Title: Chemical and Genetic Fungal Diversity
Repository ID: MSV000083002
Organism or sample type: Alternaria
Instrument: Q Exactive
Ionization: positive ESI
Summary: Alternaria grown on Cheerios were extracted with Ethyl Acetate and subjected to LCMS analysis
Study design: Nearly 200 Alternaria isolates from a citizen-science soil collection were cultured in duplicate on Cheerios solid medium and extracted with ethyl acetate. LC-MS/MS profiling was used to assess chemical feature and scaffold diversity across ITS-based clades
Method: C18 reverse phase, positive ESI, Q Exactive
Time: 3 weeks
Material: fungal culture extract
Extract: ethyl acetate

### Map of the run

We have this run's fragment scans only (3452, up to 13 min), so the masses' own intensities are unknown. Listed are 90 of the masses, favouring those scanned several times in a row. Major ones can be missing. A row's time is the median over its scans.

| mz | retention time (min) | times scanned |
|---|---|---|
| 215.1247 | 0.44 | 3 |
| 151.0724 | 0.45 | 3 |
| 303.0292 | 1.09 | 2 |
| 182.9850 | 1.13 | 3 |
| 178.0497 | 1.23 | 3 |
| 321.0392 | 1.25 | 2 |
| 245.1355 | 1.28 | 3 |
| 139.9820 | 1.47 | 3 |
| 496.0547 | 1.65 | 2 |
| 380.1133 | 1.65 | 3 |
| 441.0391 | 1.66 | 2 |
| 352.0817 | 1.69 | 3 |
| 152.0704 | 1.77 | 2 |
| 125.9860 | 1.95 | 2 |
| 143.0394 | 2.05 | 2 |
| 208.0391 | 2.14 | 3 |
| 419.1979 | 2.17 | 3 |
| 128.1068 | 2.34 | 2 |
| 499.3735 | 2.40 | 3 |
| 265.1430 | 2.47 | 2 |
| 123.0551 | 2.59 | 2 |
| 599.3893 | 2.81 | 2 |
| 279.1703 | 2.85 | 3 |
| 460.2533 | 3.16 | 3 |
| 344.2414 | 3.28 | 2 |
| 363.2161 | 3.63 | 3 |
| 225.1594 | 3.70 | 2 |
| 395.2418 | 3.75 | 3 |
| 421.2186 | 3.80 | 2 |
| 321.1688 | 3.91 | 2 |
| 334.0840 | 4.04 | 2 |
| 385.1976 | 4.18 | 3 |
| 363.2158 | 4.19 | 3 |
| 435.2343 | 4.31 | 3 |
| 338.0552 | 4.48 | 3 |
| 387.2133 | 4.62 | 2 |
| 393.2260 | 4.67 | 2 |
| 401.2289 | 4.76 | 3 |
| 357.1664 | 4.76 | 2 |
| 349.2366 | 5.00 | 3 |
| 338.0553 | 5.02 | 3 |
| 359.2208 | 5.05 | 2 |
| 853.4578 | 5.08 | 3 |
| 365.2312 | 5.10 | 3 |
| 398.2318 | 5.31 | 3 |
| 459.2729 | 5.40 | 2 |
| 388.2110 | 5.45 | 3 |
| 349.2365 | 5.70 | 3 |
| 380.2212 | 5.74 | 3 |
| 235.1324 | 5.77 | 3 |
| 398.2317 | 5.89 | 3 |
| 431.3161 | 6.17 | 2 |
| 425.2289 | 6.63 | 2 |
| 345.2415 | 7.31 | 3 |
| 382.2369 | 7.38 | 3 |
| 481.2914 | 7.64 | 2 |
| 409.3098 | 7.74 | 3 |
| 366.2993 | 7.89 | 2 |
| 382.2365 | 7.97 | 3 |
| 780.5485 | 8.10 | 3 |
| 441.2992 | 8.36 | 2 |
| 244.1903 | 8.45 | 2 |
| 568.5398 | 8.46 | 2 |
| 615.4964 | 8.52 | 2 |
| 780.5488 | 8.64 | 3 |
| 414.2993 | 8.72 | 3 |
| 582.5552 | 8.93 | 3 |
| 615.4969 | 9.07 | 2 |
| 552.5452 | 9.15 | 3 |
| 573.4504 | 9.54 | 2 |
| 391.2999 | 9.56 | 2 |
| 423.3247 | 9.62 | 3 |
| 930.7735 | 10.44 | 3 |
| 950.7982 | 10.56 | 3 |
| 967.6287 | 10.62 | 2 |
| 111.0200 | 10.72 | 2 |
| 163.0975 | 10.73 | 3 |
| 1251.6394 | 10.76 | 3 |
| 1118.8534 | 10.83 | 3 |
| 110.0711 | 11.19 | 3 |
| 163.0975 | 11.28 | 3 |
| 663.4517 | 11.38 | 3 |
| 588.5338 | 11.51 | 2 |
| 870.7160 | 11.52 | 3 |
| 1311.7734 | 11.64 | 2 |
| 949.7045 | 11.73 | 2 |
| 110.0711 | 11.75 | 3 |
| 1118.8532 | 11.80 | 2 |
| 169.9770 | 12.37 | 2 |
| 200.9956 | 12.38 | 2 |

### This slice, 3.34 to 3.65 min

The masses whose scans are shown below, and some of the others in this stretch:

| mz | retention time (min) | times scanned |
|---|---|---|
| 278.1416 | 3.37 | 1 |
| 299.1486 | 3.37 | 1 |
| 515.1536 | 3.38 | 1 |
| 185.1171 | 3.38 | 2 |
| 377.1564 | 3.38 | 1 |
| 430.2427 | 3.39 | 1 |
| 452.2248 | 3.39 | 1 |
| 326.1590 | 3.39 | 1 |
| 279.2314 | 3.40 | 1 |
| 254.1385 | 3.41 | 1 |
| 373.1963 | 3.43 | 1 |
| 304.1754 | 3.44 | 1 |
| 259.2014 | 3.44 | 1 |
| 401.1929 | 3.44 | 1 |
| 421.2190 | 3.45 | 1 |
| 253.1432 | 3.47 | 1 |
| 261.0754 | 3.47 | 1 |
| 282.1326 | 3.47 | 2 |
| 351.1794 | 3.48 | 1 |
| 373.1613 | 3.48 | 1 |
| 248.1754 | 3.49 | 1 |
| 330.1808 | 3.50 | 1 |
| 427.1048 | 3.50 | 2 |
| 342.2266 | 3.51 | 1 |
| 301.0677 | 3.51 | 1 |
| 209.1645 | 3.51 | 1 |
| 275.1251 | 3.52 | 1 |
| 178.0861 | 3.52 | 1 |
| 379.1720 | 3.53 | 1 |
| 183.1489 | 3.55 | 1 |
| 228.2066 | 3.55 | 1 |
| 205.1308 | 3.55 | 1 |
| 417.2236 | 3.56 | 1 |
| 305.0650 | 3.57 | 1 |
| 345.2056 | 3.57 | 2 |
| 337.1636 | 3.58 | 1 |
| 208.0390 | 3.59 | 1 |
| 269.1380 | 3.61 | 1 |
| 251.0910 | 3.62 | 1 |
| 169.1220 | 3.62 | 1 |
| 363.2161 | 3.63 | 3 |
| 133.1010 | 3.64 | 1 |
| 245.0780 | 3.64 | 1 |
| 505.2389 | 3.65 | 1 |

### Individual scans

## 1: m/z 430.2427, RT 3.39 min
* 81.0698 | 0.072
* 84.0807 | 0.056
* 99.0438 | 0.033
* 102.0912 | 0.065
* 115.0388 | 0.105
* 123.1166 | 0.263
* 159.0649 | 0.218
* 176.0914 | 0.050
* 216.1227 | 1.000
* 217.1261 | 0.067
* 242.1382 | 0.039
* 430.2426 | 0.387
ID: Ion formula C21H36NO8+; adduct and structure open. Likely class: Carboxylic acids and derivatives.
Peaks:
430.2426 precursor
216.1227 C10H18NO4+
176.0914 C7H14NO4+
159.0649 C7H11O4+
123.1166 C9H15+
115.0388 C5H7O3+
102.0912 C5H12NO+
84.0807 C5H10N+
81.0698 C6H9+

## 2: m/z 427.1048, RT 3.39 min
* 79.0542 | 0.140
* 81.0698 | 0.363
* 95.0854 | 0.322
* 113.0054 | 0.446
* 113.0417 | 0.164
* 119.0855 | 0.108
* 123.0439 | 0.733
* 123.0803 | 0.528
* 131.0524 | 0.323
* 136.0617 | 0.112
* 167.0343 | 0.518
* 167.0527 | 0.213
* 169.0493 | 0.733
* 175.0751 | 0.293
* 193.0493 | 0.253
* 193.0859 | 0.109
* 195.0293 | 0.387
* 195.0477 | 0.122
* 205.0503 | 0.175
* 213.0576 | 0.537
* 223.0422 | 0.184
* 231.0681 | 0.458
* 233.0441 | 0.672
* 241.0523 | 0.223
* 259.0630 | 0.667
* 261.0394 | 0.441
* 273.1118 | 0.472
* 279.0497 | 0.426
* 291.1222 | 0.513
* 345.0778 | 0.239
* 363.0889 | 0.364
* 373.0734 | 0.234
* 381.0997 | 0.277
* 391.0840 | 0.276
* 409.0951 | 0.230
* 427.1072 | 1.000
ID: Likely formula C19H22O9S ([M+H]+, ion C19H23O9S+).
Candidates for C19H22O9S [M+H]+, with the chance of each:
Cyclosulfoxicurvularin, CC1CCCC2C(C(=O)c3c(O)cc(O)cc3CC(=O)O1)C(O)(C(=O)O)C[S+]2[O-], p=0.20
something else, p=0.80
Peaks:
427.1072 precursor
409.0951 C19H21O8S+
391.0840 C19H19O7S+
381.0997 C18H21O7S+
373.0734 C19H17O6S+
363.0889 C18H19O6S+
345.0778 C18H17O5S+
291.1222 C16H19O5+
279.0497 C13H11O7+
273.1118 C16H17O4+
261.0394 C13H9O6+
259.0630 C11H15O5S+
241.0523 C11H13O4S+
233.0441 C12H9O5+
231.0681 C10H15O4S+
223.0422 C11H11O3S+
213.0576 C10H13O3S+
195.0477 C10H11O2S+
195.0293 C9H7O5+
193.0859 C11H13O3+
193.0493 C10H9O4+
175.0751 C11H11O2+
169.0493 C8H9O4+
167.0527 C9H11OS+
167.0343 C8H7O4+
131.0524 C6H11OS+
123.0803 C8H11O+
123.0439 C7H7O2+
119.0855 C9H11+
113.0417 C6H9S+
113.0054 C5H5OS+
95.0854 C7H11+
81.0698 C6H9+
79.0542 C6H7+

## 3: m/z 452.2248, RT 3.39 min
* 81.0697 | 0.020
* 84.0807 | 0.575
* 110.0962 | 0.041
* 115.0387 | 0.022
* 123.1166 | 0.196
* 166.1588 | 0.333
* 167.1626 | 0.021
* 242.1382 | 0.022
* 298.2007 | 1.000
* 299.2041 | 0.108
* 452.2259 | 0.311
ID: [M+Na]+ of C21H35NO8; best candidate, uncertain: COC(=O)CCC(=O)OCCN1C(C)(C)CC(OC(=O)CCC(=O)OC)CC1(C)C.
Candidates for C21H35NO8 [M+Na]+, with the chance of each:
COC(=O)CCC(=O)OCCN1C(C)(C)CC(OC(=O)CCC(=O)OC)CC1(C)C, p=0.52
something else, p=0.48
Peaks:
452.2259 precursor
298.2007 C16H28NO4+
166.1588 C11H20N+
123.1166 C9H15+
110.0962 C7H12N+
84.0807 C5H10N+

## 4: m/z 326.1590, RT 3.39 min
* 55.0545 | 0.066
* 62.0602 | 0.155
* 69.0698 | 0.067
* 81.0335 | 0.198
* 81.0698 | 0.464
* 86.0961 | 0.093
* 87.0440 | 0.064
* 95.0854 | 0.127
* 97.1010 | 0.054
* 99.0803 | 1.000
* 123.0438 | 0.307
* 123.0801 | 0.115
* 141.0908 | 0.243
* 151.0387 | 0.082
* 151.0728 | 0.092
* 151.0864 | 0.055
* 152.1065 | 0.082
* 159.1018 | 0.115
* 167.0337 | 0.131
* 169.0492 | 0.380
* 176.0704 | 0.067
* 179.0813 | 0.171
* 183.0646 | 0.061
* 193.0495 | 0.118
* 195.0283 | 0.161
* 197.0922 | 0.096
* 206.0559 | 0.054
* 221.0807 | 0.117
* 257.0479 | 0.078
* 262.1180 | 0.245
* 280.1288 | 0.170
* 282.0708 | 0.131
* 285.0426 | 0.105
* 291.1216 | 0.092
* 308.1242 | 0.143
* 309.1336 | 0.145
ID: Ion formula C16H24NO6+; adduct and structure open.
Peaks:
309.1336 C16H21O6+
308.1242 C16H20O6+•
291.1216 C16H19O5+
221.0807 C12H13O4+
195.0283 C9H7O5+
193.0495 C10H9O4+
183.0646 C9H11O4+
176.0704 C10H10NO2+
169.0492 C8H9O4+
167.0337 C8H7O4+
159.1018 C8H15O3+
152.1065 C9H14NO+
151.0387 C8H7O3+
141.0908 C8H13O2+
123.0801 C8H11O+
123.0438 C7H7O2+
99.0803 C6H11O+
97.1010 C7H13+
95.0854 C7H11+
87.0440 C4H7O2+
81.0698 C6H9+
81.0335 C5H5O+
69.0698 C5H9+
55.0545 C4H7+

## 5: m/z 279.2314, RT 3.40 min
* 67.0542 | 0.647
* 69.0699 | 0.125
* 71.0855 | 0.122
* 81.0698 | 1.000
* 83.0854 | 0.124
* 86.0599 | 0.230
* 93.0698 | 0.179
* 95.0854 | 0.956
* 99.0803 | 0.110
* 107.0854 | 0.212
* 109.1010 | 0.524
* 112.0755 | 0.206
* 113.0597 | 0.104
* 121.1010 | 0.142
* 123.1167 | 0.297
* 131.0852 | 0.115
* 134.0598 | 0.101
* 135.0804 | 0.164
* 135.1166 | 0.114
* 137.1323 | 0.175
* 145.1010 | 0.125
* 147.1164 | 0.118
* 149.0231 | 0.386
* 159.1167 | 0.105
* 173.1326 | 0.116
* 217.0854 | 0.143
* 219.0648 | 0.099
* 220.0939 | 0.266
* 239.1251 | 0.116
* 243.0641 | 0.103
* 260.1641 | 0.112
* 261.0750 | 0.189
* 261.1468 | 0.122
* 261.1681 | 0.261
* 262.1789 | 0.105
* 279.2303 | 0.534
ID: Ion formula C18H31O2+; adduct and structure open.
Peaks:
279.2303 precursor
147.1164 C11H15+
145.1010 C11H13+
137.1323 C10H17+
135.1166 C10H15+
135.0804 C9H11O+
131.0852 C10H11+
123.1167 C9H15+
113.0597 C6H9O2+
109.1010 C8H13+
107.0854 C8H11+
99.0803 C6H11O+
95.0854 C7H11+
93.0698 C7H9+
83.0854 C6H11+
81.0698 C6H9+
71.0855 C5H11+
69.0699 C5H9+
67.0542 C5H7+

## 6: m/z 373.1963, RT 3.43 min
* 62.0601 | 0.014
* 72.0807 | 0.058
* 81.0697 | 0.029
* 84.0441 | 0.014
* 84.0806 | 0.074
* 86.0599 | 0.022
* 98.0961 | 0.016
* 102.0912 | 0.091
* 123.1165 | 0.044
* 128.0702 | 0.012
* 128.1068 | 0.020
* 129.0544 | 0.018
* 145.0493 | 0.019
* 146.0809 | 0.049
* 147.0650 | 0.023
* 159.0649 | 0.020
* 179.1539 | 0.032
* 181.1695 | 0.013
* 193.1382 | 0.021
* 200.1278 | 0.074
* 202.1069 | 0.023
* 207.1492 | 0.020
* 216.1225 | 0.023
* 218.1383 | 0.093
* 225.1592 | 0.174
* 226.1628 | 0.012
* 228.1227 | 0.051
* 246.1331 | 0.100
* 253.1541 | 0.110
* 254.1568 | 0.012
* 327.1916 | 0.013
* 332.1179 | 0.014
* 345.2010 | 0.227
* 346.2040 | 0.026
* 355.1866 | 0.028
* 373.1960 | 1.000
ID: Ion formula C17H29N2O7+; adduct and structure open.
Peaks:
373.1960 precursor
355.1866 C17H27N2O6+
345.2010 C16H29N2O6+
327.1916 C16H27N2O5+
253.1541 C13H21N2O3+
246.1331 C11H20NO5+
228.1227 C11H18NO4+
225.1592 C12H21N2O2+
218.1383 C10H20NO4+
216.1225 C10H18NO4+
207.1492 C12H19N2O+
202.1069 C9H16NO4+
200.1278 C10H18NO3+
181.1695 C11H21N2+
179.1539 C11H19N2+
159.0649 C7H11O4+
147.0650 C6H11O4+
146.0809 C6H12NO3+
145.0493 C6H9O4+
129.0544 C6H9O3+
128.1068 C7H14NO+
128.0702 C6H10NO2+
123.1165 C9H15+
102.0912 C5H12NO+
98.0961 C6H12N+
86.0599 C4H8NO+
84.0806 C5H10N+
84.0441 C4H6NO+
81.0697 C6H9+
72.0807 C4H10N+
62.0601 C2H8NO+

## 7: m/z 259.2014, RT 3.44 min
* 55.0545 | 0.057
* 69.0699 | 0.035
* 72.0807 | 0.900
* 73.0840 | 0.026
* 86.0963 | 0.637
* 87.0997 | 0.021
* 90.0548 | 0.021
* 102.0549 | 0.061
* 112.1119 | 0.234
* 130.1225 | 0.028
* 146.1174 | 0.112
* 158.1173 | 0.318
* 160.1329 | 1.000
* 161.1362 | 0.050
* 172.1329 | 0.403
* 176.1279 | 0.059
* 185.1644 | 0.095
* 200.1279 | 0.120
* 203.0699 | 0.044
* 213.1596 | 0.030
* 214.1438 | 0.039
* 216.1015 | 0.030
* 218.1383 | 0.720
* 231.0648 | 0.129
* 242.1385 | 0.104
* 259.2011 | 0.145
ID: Likely formula C13H26N2O3 ([M+H]+, ion C13H27N2O3+).
Candidates for C13H26N2O3 [M+H]+, with the chance of each:
CCOC(=O)C(NC(=O)C(N)C(C)C)C(C)CC (in silico), p=0.13
something else, p=0.87
Peaks:
259.2011 precursor
200.1279 C10H18NO3+
185.1644 C10H21N2O+
176.1279 C8H18NO3+
172.1329 C9H18NO2+
160.1329 C8H18NO2+
158.1173 C8H16NO2+
146.1174 C7H16NO2+
112.1119 C7H14N+
102.0549 C4H8NO2+
86.0963 C5H12N+
72.0807 C4H10N+
55.0545 C4H7+

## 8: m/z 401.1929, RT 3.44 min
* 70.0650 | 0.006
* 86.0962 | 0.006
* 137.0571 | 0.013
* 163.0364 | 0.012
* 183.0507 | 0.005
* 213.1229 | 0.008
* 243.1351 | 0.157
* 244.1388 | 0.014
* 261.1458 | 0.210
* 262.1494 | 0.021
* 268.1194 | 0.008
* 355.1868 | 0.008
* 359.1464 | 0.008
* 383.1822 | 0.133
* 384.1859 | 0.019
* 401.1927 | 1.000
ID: Likely formula C21H30O6 ([M+Na]+, ion C21H30NaO6+).
Candidates for C21H30O6 [M+Na]+, with the chance of each:
CC1CC(=O)C2=C(O1)OC1(C)CCC3(O)C(C)(C)C(O)CC(=O)C3(C)C1C2, p=0.07
C=CC1(C)C2CC3=C(OC(C)CC3=O)OC2(C)CCC1(O)C(C)(C)C(=O)O, p=0.04
CC1CC(=O)C2=C(O1)OC1(C)C(O)CC3C(C)(C)C(O)CC(=O)C3(C)C1C2, p=0.03
something else, p=0.86
Peaks:
401.1927 precursor
383.1822 C21H28NaO5+
261.1458 C14H22NaO3+
243.1351 C14H20NaO2+
163.0364 C7H8NaO3+
137.0571 C6H10NaO2+

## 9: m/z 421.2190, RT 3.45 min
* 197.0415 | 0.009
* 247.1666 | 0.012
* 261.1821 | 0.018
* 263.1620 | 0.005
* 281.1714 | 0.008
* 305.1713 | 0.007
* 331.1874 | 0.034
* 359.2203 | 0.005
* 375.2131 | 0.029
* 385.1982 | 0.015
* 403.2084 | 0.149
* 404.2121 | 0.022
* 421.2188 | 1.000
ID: Likely formula C21H34O7 ([M+Na]+, ion C21H34NaO7+).
Peaks:
421.2188 precursor
403.2084 C21H32NaO6+
375.2131 C20H32NaO5+
331.1874 C18H28NaO4+
305.1713 C16H26NaO4+
281.1714 C14H26NaO4+
261.1821 C15H26NaO2+
247.1666 C14H24NaO2+
197.0415 C7H10NaO5+

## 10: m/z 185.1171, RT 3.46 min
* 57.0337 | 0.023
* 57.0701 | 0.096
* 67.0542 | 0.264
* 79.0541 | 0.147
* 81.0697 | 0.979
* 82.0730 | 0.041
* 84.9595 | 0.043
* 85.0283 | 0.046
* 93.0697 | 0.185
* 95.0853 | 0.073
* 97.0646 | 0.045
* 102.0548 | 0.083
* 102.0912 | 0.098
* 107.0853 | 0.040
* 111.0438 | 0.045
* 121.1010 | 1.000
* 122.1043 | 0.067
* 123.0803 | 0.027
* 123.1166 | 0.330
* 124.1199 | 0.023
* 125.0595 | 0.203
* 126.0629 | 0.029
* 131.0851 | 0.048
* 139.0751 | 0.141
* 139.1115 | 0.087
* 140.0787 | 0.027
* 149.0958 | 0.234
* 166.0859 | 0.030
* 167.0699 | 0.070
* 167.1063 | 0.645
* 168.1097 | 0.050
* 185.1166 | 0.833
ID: Likely formula C10H16O3 ([M+H]+, ion C10H17O3+).
Peaks:
185.1166 precursor
167.1063 C10H15O2+
149.0958 C10H13O+
139.1115 C9H15O+
139.0751 C8H11O2+
131.0851 C10H11+
125.0595 C7H9O2+
123.1166 C9H15+
111.0438 C6H7O2+
107.0853 C8H11+
97.0646 C6H9O+
95.0853 C7H11+
93.0697 C7H9+
85.0283 C4H5O2+
81.0697 C6H9+
79.0541 C6H7+
67.0542 C5H7+
57.0701 C4H9+

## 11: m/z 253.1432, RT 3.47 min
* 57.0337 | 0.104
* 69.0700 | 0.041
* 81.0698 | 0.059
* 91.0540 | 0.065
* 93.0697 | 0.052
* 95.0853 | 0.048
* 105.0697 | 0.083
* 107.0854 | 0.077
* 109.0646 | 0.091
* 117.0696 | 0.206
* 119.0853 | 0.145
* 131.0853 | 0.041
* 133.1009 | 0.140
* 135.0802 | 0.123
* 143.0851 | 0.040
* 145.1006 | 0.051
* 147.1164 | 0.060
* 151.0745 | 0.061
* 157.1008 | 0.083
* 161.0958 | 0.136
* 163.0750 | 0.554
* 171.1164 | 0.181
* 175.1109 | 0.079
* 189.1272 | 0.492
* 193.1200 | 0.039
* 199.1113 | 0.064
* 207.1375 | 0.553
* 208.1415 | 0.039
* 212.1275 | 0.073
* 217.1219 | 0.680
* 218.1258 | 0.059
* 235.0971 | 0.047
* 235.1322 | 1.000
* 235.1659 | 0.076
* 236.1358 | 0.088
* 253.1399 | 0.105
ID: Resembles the [M+H]+ spectrum of 14-Hydroxy-Parthenolide (C=C1C(=O)OC2C1CCC(CO)=CCCC1(C)OC21, m/z 265.1434); the precursor differs by -C. That gives C14H20O4 ([M+H]+). The link is tentative.
Peaks:
235.1322 C14H19O3+
217.1219 C14H17O2+
207.1375 C13H19O2+
199.1113 C14H15O+
189.1272 C13H17O+
175.1109 C12H15O+
171.1164 C13H15+
161.0958 C11H13O+
157.1008 C12H13+
147.1164 C11H15+
145.1006 C11H13+
143.0851 C11H11+
135.0802 C9H11O+
133.1009 C10H13+
131.0853 C10H11+
119.0853 C9H11+
117.0696 C9H9+
107.0854 C8H11+
105.0697 C8H9+
95.0853 C7H11+
93.0697 C7H9+
91.0540 C7H7+
81.0698 C6H9+
69.0700 C5H9+

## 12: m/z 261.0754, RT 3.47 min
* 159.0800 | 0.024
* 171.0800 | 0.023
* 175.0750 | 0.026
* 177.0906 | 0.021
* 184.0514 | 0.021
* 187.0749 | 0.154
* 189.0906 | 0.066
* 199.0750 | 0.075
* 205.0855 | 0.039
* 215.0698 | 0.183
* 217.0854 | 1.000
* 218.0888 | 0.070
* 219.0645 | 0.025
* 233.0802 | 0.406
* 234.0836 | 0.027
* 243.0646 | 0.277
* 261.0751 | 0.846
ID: Ion formula C14H13O5+; adduct and structure open.
Peaks:
261.0751 precursor
243.0646 C14H11O4+
233.0802 C13H13O4+
217.0854 C13H13O3+
215.0698 C13H11O3+
199.0750 C13H11O2+
189.0906 C12H13O2+
187.0749 C12H11O2+

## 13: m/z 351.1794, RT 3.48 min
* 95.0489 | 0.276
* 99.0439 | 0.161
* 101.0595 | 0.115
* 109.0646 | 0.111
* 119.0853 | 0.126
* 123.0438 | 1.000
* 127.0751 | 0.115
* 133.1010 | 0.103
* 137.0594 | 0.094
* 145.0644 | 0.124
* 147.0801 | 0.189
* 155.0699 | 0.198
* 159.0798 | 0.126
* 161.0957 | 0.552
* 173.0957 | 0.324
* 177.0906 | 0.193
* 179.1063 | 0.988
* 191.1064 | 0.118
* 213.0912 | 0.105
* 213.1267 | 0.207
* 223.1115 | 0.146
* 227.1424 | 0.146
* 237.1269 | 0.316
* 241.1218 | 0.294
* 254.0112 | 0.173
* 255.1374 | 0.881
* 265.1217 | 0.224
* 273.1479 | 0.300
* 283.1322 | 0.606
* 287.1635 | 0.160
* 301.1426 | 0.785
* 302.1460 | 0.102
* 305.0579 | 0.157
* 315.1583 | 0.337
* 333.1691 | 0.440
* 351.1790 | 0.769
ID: Likely formula C19H26O6 ([M+H]+, ion C19H27O6+).
Peaks:
351.1790 precursor
333.1691 C19H25O5+
315.1583 C19H23O4+
301.1426 C18H21O4+
287.1635 C18H23O3+
283.1322 C18H19O3+
273.1479 C17H21O3+
265.1217 C18H17O2+
255.1374 C17H19O2+
241.1218 C16H17O2+
237.1269 C17H17O+
227.1424 C16H19O+
223.1115 C16H15O+
213.1267 C15H17O+
191.1064 C12H15O2+
179.1063 C11H15O2+
177.0906 C11H13O2+
173.0957 C12H13O+
161.0957 C11H13O+
159.0798 C11H11O+
155.0699 C8H11O3+
147.0801 C10H11O+
145.0644 C10H9O+
137.0594 C8H9O2+
133.1010 C10H13+
127.0751 C7H11O2+
123.0438 C7H7O2+
119.0853 C9H11+
109.0646 C7H9O+
101.0595 C5H9O2+
99.0439 C5H7O2+
95.0489 C6H7O+

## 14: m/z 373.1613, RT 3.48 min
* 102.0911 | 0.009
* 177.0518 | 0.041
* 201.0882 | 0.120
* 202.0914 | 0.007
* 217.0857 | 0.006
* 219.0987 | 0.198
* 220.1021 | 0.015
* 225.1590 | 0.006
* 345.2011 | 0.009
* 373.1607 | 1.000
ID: Appears at about the same time as scan 13, and together they fit one molecule, C19H26O6, as [M+H]+ there and [M+Na]+ here. That would make the ion C19H26NaO6+.
Candidates for C19H26O6 [M+Na]+, with the chance of each:
CC1=CC(O)C2C(=O)OC(C)CC=CC(=O)C(O)C(O)CC=CC2C1, p=0.13
CC(O)(C=CC1CC=CC(=O)O1)C(O)CC(O)C=CC=CC=CCO, p=0.03
something else, p=0.84
Peaks:
373.1607 precursor
219.0987 C11H16NaO3+
201.0882 C11H14NaO2+
177.0518 C8H10NaO3+

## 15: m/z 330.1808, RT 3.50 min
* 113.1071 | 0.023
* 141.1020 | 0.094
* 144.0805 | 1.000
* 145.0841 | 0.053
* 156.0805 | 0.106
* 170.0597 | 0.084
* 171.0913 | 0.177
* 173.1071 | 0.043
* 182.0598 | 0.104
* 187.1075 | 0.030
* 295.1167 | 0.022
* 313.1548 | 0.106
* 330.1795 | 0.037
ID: Likely formula C18H23N3O3 ([M+H]+, ion C18H24N3O3+).
Candidates for C18H23N3O3 [M+H]+, with the chance of each:
CC(C)CC(NC(=O)C1Cc2c([nH]c3ccccc23)CN1)C(=O)O (in silico), p=0.10
CCC(C)C(NC(=O)C1Cc2c([nH]c3ccccc23)CN1)C(=O)O (in silico), p=0.03
something else, p=0.87
Peaks:
330.1795 precursor
313.1548 C18H21N2O3+
182.0598 C12H8NO+
173.1071 C11H13N2+
171.0913 C11H11N2+
170.0597 C11H8NO+
156.0805 C11H10N+
144.0805 C10H10N+
141.1020 C7H13N2O+

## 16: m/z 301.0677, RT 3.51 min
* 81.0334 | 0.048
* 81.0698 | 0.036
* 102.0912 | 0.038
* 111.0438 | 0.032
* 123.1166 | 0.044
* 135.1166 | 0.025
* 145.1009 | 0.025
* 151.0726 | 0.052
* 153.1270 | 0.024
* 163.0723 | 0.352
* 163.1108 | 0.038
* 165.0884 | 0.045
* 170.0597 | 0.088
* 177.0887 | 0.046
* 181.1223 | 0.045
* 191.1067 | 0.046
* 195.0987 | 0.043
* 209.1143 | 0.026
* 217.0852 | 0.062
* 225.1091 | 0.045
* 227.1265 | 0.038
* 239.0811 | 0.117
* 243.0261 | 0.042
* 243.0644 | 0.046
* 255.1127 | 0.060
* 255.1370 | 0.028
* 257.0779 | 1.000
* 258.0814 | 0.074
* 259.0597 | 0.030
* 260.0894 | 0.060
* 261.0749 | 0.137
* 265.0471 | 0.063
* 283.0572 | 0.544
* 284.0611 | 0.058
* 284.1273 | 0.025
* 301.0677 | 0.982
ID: Likely formula C14H14O6 ([M+Na]+, ion C14H14NaO6+).
Peaks:
301.0677 precursor
283.0572 C14H12NaO5+
261.0749 C14H13O5+
257.0779 C13H14NaO4+
243.0644 C14H11O4+
243.0261 C11H8NaO5+
217.0852 C13H13O3+
81.0334 C5H5O+

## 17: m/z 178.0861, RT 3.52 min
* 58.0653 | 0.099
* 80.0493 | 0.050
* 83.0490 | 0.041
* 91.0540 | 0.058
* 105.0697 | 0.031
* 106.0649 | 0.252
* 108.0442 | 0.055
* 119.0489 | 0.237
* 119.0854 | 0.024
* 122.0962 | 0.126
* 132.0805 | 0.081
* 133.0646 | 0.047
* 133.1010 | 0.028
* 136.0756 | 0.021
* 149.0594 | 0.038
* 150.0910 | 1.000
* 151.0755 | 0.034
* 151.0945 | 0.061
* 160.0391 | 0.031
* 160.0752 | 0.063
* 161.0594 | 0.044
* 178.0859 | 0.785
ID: Ion formula C10H12NO2+; adduct and structure open.
Peaks:
178.0859 precursor
161.0594 C10H9O2+
160.0752 C10H10NO+
150.0910 C9H12NO+
133.0646 C9H9O+
132.0805 C9H10N+
122.0962 C8H12N+
119.0489 C8H7O+
108.0442 C6H6NO+
106.0649 C7H8N+
91.0540 C7H7+
83.0490 C5H7O+
80.0493 C5H6N+
58.0653 C3H8N+

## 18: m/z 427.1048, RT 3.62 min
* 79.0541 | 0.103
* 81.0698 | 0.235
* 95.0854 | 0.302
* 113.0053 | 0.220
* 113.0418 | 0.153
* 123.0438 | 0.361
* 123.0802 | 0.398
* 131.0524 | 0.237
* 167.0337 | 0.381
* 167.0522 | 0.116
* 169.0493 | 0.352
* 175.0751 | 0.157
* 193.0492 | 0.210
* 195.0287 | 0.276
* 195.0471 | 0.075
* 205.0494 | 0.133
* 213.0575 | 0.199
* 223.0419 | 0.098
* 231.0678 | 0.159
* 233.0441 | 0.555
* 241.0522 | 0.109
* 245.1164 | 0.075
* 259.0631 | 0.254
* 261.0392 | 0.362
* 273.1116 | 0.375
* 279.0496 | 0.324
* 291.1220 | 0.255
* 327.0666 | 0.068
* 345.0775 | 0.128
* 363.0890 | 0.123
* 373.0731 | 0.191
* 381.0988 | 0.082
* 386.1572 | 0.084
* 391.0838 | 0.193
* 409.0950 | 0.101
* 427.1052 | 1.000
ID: Ion formula C19H23O9S+; adduct and structure open.
Peaks:
427.1052 precursor
409.0950 C19H21O8S+
391.0838 C19H19O7S+
381.0988 C18H21O7S+
373.0731 C19H17O6S+
363.0890 C18H19O6S+
345.0775 C18H17O5S+
291.1220 C16H19O5+
279.0496 C13H11O7+
273.1116 C16H17O4+
261.0392 C13H9O6+
259.0631 C11H15O5S+
245.1164 C15H17O3+
241.0522 C11H13O4S+
233.0441 C12H9O5+
231.0678 C10H15O4S+
223.0419 C11H11O3S+
213.0575 C10H13O3S+
205.0494 C11H9O4+
195.0471 C10H11O2S+
195.0287 C9H7O5+
193.0492 C10H9O4+
175.0751 C11H11O2+
169.0493 C8H9O4+
167.0522 C9H11OS+
167.0337 C8H7O4+
131.0524 C6H11OS+
123.0802 C8H11O+
123.0438 C7H7O2+
113.0418 C6H9S+
113.0053 C5H5OS+
95.0854 C7H11+
81.0698 C6H9+
79.0541 C6H7+

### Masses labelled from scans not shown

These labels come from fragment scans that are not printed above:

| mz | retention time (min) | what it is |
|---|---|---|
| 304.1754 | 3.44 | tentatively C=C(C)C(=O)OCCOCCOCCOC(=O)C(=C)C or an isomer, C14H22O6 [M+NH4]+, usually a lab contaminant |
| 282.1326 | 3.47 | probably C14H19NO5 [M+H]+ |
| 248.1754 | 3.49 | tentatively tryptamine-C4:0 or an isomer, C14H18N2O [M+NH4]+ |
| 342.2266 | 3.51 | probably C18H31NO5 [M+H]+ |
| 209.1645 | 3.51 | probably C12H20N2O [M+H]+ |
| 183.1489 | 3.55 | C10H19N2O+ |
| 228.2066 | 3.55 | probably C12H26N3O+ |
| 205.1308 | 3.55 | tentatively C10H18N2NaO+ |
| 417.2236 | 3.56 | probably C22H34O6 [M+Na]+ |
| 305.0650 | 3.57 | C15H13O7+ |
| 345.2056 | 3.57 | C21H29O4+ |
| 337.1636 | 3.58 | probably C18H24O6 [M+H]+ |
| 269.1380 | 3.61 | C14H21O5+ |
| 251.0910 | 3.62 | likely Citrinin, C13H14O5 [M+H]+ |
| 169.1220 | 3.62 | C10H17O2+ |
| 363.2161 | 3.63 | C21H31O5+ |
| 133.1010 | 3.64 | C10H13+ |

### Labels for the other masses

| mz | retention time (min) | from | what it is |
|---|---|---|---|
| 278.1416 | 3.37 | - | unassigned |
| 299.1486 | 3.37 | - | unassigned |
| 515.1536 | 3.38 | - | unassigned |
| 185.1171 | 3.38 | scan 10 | probably C10H16O3 [M+H]+ |
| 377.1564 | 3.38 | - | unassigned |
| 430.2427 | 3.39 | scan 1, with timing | probably [M+H]+ of the molecule that gives 452.2248 (C21H35NO8), usually a lab contaminant |
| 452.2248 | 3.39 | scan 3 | tentatively COC(=O)CCC(=O)OCCN1C(C)(C)CC(OC(=O)CCC(=O)OC)CC1(C)C, C21H35NO8 [M+Na]+, usually a lab contaminant |
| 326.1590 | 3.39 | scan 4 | C16H24NO6+ |
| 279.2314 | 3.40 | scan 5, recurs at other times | C18H31O2+ (perhaps background, or a peak's tail) |
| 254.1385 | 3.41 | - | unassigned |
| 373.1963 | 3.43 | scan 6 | C17H29N2O7+ |
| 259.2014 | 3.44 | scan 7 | probably C13H26N2O3 [M+H]+ |
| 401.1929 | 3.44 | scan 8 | probably C21H30O6 [M+Na]+ |
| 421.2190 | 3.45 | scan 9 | probably C21H34O7 [M+Na]+ |
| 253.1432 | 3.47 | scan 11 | probably C14H20O4 [M+H]+ |
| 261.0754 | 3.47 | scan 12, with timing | probably [M+H-H2O]+ of the molecule that gives 301.0677 (C14H14O6) |
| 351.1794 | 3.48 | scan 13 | probably C19H26O6 [M+H]+ |
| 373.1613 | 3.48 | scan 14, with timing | probably [M+Na]+ of the molecule that gives 351.1794 (C19H26O6) |
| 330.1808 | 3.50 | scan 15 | probably C18H23N3O3 [M+H]+ |
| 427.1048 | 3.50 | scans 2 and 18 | probably C19H22O9S [M+H]+ |
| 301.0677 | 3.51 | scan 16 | probably C14H14O6 [M+Na]+ |
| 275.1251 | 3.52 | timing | probably [M+Na]+ of the molecule that gives 253.1432 (C14H20O4) |
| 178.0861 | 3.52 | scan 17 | C10H12NO2+ |
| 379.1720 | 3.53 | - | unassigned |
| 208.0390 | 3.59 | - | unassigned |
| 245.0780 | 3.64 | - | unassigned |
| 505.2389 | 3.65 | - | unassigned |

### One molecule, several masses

- At 3.39 min, 2 masses probably come from one molecule, tentatively COC(=O)CCC(=O)OCCN1C(C)(C)CC(OC(=O)CCC(=O)OC)CC1(C)C (C21H35NO8), usually a lab contaminant: 452.2248 [M+Na]+ and 430.2427 [M+H]+.
- At 3.47 min, 2 masses probably come from one molecule, C14H20O4: 253.1432 [M+H]+ and 275.1251 [M+Na]+.
- At 3.48 min, 2 masses probably come from one molecule, C19H26O6: 351.1794 [M+H]+ and 373.1613 [M+Na]+.
- At 3.51 min, 2 masses probably come from one molecule, C14H14O6: 301.0677 [M+Na]+ and 261.0754 [M+H-H2O]+.